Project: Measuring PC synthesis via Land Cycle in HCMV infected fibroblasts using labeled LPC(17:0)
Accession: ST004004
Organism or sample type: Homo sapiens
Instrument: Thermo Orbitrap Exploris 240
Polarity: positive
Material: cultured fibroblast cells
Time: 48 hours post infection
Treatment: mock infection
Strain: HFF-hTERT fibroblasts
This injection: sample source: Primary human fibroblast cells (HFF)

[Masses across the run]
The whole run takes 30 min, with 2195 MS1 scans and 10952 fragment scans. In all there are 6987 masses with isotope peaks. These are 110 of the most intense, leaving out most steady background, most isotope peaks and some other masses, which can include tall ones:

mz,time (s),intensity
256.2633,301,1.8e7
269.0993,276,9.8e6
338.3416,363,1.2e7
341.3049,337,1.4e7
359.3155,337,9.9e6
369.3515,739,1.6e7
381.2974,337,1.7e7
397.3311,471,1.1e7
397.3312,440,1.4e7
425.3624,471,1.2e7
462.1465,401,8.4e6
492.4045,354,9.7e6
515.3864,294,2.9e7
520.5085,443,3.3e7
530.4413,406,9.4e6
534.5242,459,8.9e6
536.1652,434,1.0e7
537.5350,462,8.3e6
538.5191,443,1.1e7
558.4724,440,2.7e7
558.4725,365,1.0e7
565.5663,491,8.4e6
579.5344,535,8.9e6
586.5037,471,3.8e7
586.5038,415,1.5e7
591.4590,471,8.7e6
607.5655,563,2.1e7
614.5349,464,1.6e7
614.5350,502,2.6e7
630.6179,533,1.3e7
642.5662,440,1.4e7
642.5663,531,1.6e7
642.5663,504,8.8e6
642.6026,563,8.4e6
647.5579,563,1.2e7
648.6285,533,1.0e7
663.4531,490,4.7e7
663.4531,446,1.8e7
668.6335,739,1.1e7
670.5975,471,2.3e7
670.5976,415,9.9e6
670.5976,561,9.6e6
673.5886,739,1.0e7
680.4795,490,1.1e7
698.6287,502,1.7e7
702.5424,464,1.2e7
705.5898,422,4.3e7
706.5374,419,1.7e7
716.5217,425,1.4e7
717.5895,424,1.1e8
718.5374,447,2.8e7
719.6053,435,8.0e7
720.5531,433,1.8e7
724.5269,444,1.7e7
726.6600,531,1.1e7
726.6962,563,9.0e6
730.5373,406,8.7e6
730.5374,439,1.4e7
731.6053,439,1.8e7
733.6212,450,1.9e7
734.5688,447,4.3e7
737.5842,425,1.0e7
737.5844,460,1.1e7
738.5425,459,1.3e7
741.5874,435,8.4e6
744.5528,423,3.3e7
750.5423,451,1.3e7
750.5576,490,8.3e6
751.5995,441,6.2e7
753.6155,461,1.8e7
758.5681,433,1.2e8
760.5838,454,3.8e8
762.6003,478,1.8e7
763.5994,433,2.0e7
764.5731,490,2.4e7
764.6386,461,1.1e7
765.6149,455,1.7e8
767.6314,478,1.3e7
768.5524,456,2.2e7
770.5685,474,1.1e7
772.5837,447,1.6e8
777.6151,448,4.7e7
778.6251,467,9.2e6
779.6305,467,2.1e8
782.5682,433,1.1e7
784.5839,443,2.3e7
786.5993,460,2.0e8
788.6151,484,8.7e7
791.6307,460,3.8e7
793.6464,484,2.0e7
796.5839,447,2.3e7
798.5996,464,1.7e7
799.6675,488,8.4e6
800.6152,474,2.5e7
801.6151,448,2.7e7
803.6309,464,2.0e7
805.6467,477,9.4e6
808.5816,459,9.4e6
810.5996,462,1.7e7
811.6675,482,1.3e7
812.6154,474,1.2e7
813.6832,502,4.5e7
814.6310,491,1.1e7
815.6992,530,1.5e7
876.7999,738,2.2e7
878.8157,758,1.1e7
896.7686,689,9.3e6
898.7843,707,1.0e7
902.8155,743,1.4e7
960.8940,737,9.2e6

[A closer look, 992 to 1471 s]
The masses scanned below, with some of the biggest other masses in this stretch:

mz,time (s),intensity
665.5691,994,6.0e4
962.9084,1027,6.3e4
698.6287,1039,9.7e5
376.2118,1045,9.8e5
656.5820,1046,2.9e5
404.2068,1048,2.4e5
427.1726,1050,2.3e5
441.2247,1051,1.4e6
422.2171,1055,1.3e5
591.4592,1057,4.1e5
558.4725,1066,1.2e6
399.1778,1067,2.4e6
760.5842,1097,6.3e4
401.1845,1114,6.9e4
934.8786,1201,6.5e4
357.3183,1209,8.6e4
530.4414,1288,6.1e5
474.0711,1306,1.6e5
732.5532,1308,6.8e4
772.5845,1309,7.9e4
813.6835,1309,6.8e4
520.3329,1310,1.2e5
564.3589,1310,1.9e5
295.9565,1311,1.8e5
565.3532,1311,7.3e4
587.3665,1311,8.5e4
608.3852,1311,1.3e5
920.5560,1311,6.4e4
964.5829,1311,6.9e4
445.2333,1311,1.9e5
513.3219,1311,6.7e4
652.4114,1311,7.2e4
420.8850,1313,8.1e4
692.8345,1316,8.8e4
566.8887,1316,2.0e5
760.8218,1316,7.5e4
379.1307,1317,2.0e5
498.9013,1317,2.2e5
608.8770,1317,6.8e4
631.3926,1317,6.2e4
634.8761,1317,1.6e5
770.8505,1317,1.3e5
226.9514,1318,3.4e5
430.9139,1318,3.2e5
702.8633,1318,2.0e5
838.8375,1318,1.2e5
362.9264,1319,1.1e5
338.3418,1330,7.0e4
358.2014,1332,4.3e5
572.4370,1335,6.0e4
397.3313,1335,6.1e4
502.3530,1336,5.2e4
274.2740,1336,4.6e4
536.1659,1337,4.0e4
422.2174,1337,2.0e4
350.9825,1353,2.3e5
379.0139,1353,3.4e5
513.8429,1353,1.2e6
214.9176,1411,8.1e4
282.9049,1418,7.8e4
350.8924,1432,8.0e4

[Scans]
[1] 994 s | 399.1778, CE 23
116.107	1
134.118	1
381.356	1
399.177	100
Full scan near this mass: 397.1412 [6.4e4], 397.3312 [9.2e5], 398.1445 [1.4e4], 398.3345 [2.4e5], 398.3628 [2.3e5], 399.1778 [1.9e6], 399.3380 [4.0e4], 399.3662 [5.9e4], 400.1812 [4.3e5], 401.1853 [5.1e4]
Ion formula probably C21H28NaO6+. Another ion of the same compound would help confirm this.

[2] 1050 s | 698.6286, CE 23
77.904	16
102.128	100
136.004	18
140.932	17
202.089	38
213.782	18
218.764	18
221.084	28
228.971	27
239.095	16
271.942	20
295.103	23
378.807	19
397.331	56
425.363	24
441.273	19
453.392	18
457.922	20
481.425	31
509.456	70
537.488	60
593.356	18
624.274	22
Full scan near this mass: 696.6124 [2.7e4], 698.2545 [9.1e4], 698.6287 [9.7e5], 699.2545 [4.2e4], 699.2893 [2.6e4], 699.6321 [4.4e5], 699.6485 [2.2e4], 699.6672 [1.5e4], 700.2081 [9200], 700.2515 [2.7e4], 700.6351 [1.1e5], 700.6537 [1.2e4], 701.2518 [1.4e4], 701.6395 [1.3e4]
Ion formula C42H84NO6+; adduct and structure open. A better scan would help confirm this.

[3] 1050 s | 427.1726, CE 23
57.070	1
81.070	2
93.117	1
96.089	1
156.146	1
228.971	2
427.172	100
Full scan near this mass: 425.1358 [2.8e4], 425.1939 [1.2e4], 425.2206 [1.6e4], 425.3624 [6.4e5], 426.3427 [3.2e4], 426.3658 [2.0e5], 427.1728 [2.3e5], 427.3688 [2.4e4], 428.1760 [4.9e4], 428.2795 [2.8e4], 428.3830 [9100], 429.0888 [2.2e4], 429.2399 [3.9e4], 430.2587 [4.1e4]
Ion formula probably C22H28NaO7+. Another ion of the same compound would help confirm this.

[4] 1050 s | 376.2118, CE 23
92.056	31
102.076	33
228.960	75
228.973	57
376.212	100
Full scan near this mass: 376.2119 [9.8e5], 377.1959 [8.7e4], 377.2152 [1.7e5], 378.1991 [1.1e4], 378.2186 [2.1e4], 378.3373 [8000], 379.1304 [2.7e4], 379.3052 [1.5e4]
Ion formula probably C21H30NO5+. A better scan would help confirm this. Much of the strong signal is not assigned to this ion.

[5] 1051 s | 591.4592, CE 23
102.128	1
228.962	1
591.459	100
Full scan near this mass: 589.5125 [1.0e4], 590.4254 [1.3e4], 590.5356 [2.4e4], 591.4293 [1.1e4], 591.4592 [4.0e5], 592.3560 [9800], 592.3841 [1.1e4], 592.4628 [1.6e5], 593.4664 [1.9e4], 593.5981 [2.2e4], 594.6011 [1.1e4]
Ion formula probably C34H64NaO6+. A better scan would help confirm this.

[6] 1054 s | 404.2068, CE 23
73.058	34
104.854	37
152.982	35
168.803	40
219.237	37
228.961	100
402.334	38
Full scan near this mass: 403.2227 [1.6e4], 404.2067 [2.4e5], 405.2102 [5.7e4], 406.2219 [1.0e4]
Ion formula probably C22H30NO6+. A better scan would help confirm this. Much of the strong signal is not assigned to this ion.

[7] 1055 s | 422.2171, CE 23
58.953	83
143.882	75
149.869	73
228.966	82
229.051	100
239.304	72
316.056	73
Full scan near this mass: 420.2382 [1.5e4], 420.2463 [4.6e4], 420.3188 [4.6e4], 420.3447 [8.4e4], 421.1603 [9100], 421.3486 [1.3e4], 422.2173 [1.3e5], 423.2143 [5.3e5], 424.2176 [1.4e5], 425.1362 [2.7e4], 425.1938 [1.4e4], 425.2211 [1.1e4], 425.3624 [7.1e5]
Ion formula probably C22H32NO7+. A better scan would help confirm this. Much of the strong signal is not assigned to this ion.

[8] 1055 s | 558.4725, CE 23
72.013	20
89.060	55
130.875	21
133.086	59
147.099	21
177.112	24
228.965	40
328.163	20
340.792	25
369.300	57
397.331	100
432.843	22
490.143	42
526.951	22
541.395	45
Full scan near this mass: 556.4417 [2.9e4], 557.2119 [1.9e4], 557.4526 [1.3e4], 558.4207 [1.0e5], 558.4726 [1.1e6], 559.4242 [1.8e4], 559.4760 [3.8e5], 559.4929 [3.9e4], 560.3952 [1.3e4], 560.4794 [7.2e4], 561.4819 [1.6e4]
Ion formula probably C32H64NO6+.
Peak formulas, by exact mass: 397.331: C24H45O4+ (loss of C8H19NO2) | 369.300: C22H41O4+ (loss of C10H23NO2)

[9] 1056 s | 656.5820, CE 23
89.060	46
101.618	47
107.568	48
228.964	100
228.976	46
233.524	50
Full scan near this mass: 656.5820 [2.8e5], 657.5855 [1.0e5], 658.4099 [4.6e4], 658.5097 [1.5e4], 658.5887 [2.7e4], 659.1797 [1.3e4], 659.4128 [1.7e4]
Ion formula probably C39H78NO6+. Much of the strong signal is not assigned to this ion.

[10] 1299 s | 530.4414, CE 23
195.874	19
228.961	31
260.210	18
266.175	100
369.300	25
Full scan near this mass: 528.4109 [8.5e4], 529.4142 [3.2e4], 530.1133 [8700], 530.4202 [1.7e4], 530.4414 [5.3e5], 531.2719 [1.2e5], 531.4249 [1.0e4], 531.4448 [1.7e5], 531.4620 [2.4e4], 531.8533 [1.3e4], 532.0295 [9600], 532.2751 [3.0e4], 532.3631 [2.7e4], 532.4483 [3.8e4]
Ion formula C30H60NO6+; adduct and structure open.
Peak formulas, by exact mass: 369.300: C22H41O4+ (loss of C8H19NO2) | 266.175: C15H24NO3+

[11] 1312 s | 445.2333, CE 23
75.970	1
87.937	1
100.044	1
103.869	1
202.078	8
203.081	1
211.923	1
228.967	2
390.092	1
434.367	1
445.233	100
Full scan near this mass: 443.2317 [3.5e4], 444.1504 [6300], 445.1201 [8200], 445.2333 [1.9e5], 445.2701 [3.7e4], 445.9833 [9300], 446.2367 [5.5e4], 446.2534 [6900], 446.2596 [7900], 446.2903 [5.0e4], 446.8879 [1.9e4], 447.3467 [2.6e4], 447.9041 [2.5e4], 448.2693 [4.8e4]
Ranked ion formulas (unconfirmed): C24H33N2O6+, score 0.09. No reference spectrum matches.

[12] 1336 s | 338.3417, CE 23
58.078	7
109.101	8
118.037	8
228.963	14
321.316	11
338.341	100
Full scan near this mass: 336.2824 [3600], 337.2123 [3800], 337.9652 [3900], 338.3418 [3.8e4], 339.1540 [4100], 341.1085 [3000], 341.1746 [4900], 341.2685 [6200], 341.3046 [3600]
Ion formula probably C22H44NO+.

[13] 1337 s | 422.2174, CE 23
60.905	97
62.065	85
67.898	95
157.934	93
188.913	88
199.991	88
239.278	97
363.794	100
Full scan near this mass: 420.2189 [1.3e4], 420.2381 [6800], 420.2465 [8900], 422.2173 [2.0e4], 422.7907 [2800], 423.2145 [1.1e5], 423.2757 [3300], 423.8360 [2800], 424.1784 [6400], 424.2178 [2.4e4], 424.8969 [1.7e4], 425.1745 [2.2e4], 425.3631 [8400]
Ion formula probably C22H32NO7+. A better scan would help confirm this. Much of the strong signal is not assigned to this ion.

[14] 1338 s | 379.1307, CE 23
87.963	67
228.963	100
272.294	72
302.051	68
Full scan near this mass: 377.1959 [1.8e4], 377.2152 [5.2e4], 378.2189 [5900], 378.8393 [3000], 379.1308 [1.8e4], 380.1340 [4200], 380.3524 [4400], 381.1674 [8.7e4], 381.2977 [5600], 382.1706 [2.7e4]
Ion formula probably C21H24KO4+. Another ion of the same compound would help confirm this. Much of the strong signal is not assigned to this ion.

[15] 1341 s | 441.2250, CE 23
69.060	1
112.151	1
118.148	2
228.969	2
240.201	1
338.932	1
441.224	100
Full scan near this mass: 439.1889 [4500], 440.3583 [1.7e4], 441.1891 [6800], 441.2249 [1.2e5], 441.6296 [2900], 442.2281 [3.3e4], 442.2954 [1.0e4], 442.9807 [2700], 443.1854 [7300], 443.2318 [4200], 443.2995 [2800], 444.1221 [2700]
Ion formula probably C24H34NaO6+. A better scan would help confirm this.

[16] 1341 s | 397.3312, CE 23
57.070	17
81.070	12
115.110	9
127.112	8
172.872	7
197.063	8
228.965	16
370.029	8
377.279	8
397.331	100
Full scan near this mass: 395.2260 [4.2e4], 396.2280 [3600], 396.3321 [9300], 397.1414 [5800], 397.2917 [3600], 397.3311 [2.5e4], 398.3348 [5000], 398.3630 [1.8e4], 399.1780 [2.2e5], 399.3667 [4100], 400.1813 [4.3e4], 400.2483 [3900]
Ion formula probably C24H45O4+.

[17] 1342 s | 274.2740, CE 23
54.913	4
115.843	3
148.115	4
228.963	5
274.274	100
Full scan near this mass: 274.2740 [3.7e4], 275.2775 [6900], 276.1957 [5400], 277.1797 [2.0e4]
Ion formula probably C16H36NO2+.

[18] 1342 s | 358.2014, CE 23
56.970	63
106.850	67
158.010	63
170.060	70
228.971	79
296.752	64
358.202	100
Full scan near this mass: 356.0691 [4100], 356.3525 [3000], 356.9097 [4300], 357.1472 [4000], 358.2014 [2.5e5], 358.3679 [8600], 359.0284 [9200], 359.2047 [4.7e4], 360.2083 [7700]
Ion formula C21H28NO4+; adduct and structure open. A better scan would help confirm this.

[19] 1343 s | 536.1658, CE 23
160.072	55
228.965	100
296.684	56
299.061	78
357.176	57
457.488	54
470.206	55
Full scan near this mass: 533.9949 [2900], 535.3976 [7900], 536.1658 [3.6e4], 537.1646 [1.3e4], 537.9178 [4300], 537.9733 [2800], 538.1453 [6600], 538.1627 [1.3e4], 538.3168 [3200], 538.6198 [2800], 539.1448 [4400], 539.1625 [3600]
Likely siloxane background ion. A better scan would help confirm this.

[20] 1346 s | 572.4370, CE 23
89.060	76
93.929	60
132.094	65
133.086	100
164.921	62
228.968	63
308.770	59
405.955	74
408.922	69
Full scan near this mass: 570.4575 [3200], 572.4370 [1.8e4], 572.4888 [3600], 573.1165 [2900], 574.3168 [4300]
Ion formula probably C28H62NO10+. A better scan would help confirm this. Much of the strong signal is not assigned to this ion.

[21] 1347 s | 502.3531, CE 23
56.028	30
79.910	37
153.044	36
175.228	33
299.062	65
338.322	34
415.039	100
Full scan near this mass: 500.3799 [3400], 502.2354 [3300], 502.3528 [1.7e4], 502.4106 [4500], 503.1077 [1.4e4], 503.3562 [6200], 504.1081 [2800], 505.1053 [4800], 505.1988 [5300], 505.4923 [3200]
Likely siloxane background ion. A better scan would help confirm this.

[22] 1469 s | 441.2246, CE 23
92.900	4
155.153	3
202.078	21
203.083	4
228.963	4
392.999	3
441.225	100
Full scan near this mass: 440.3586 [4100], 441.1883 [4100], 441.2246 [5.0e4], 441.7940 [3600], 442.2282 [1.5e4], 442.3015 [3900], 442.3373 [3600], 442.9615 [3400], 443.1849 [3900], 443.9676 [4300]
Ion formula probably C24H34NaO6+. A better scan would help confirm this.
Peak formulas, by exact mass: 441.225: precursor | 202.078: C16H10+•
Ranked candidates for C24H34O6 [M+Na]+: COCC(Cc1ccc(OC)c(OC)c1)C(COC)Cc1ccc(OC)c(OC)c1, p=0.24 | other, p=0.76

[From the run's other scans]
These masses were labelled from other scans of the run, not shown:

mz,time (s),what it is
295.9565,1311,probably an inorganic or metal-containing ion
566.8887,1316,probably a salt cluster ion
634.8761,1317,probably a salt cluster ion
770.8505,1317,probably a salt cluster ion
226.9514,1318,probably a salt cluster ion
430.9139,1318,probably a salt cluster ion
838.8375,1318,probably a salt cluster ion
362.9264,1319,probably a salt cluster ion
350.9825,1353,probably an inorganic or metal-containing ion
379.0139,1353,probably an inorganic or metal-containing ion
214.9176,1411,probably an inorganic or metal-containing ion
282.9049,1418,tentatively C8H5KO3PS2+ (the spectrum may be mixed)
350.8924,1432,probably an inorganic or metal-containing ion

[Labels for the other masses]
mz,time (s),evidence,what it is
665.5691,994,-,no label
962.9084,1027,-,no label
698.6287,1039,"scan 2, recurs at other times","probably C42H84NO6+ (perhaps background, or a peak's tail)"
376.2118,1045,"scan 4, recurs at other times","tentatively C21H30NO5+ (the spectrum may be mixed) (perhaps background, or a peak's tail)"
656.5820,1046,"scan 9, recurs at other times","tentatively C39H78NO6+ (the spectrum may be mixed) (perhaps background, or a peak's tail)"
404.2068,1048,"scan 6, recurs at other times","tentatively C22H30NO6+ (the spectrum may be mixed) (perhaps background, or a peak's tail)"
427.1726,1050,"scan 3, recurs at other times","tentatively C22H28NaO7+ (perhaps background, or a peak's tail)"
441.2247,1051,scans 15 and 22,tentatively C24H34NaO6+
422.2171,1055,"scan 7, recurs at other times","tentatively C22H32NO7+ (the spectrum may be mixed) (perhaps background, or a peak's tail)"
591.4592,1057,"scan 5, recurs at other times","tentatively C34H64NaO6+ (perhaps background, or a peak's tail)"
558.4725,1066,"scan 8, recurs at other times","tentatively C32H64NO6+ (perhaps background, or a peak's tail)"
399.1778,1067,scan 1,tentatively C21H28NaO6+
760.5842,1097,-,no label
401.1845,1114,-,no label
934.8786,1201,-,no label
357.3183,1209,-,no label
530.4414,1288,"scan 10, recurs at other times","C30H60NO6+ (perhaps background, or a peak's tail)"
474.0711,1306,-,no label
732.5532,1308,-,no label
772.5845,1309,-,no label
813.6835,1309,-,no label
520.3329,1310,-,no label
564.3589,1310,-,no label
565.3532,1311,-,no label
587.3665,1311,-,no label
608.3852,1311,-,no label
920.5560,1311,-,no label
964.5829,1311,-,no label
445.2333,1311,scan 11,no label
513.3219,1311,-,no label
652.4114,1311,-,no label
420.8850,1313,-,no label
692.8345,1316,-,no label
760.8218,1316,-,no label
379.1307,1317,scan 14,tentatively C21H24KO4+ (the spectrum may be mixed)
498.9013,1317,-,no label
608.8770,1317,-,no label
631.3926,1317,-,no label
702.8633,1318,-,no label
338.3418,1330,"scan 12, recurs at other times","tentatively C22H44NO+ (perhaps background, or a peak's tail)"
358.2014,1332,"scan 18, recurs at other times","probably C21H28NO4+ (perhaps background, or a peak's tail)"
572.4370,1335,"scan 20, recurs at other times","tentatively C28H62NO10+ (the spectrum may be mixed) (perhaps background, or a peak's tail)"
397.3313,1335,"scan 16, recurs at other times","tentatively C24H45O4+ (perhaps background, or a peak's tail)"
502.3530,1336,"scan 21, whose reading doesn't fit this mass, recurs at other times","no label (perhaps background, or a peak's tail)"
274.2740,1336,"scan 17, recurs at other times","tentatively C16H36NO2+ (perhaps background, or a peak's tail)"
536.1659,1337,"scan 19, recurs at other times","probably a siloxane background ion (perhaps background, or a peak's tail)"
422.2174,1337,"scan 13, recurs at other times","tentatively C22H32NO7+ (the spectrum may be mixed) (perhaps background, or a peak's tail)"
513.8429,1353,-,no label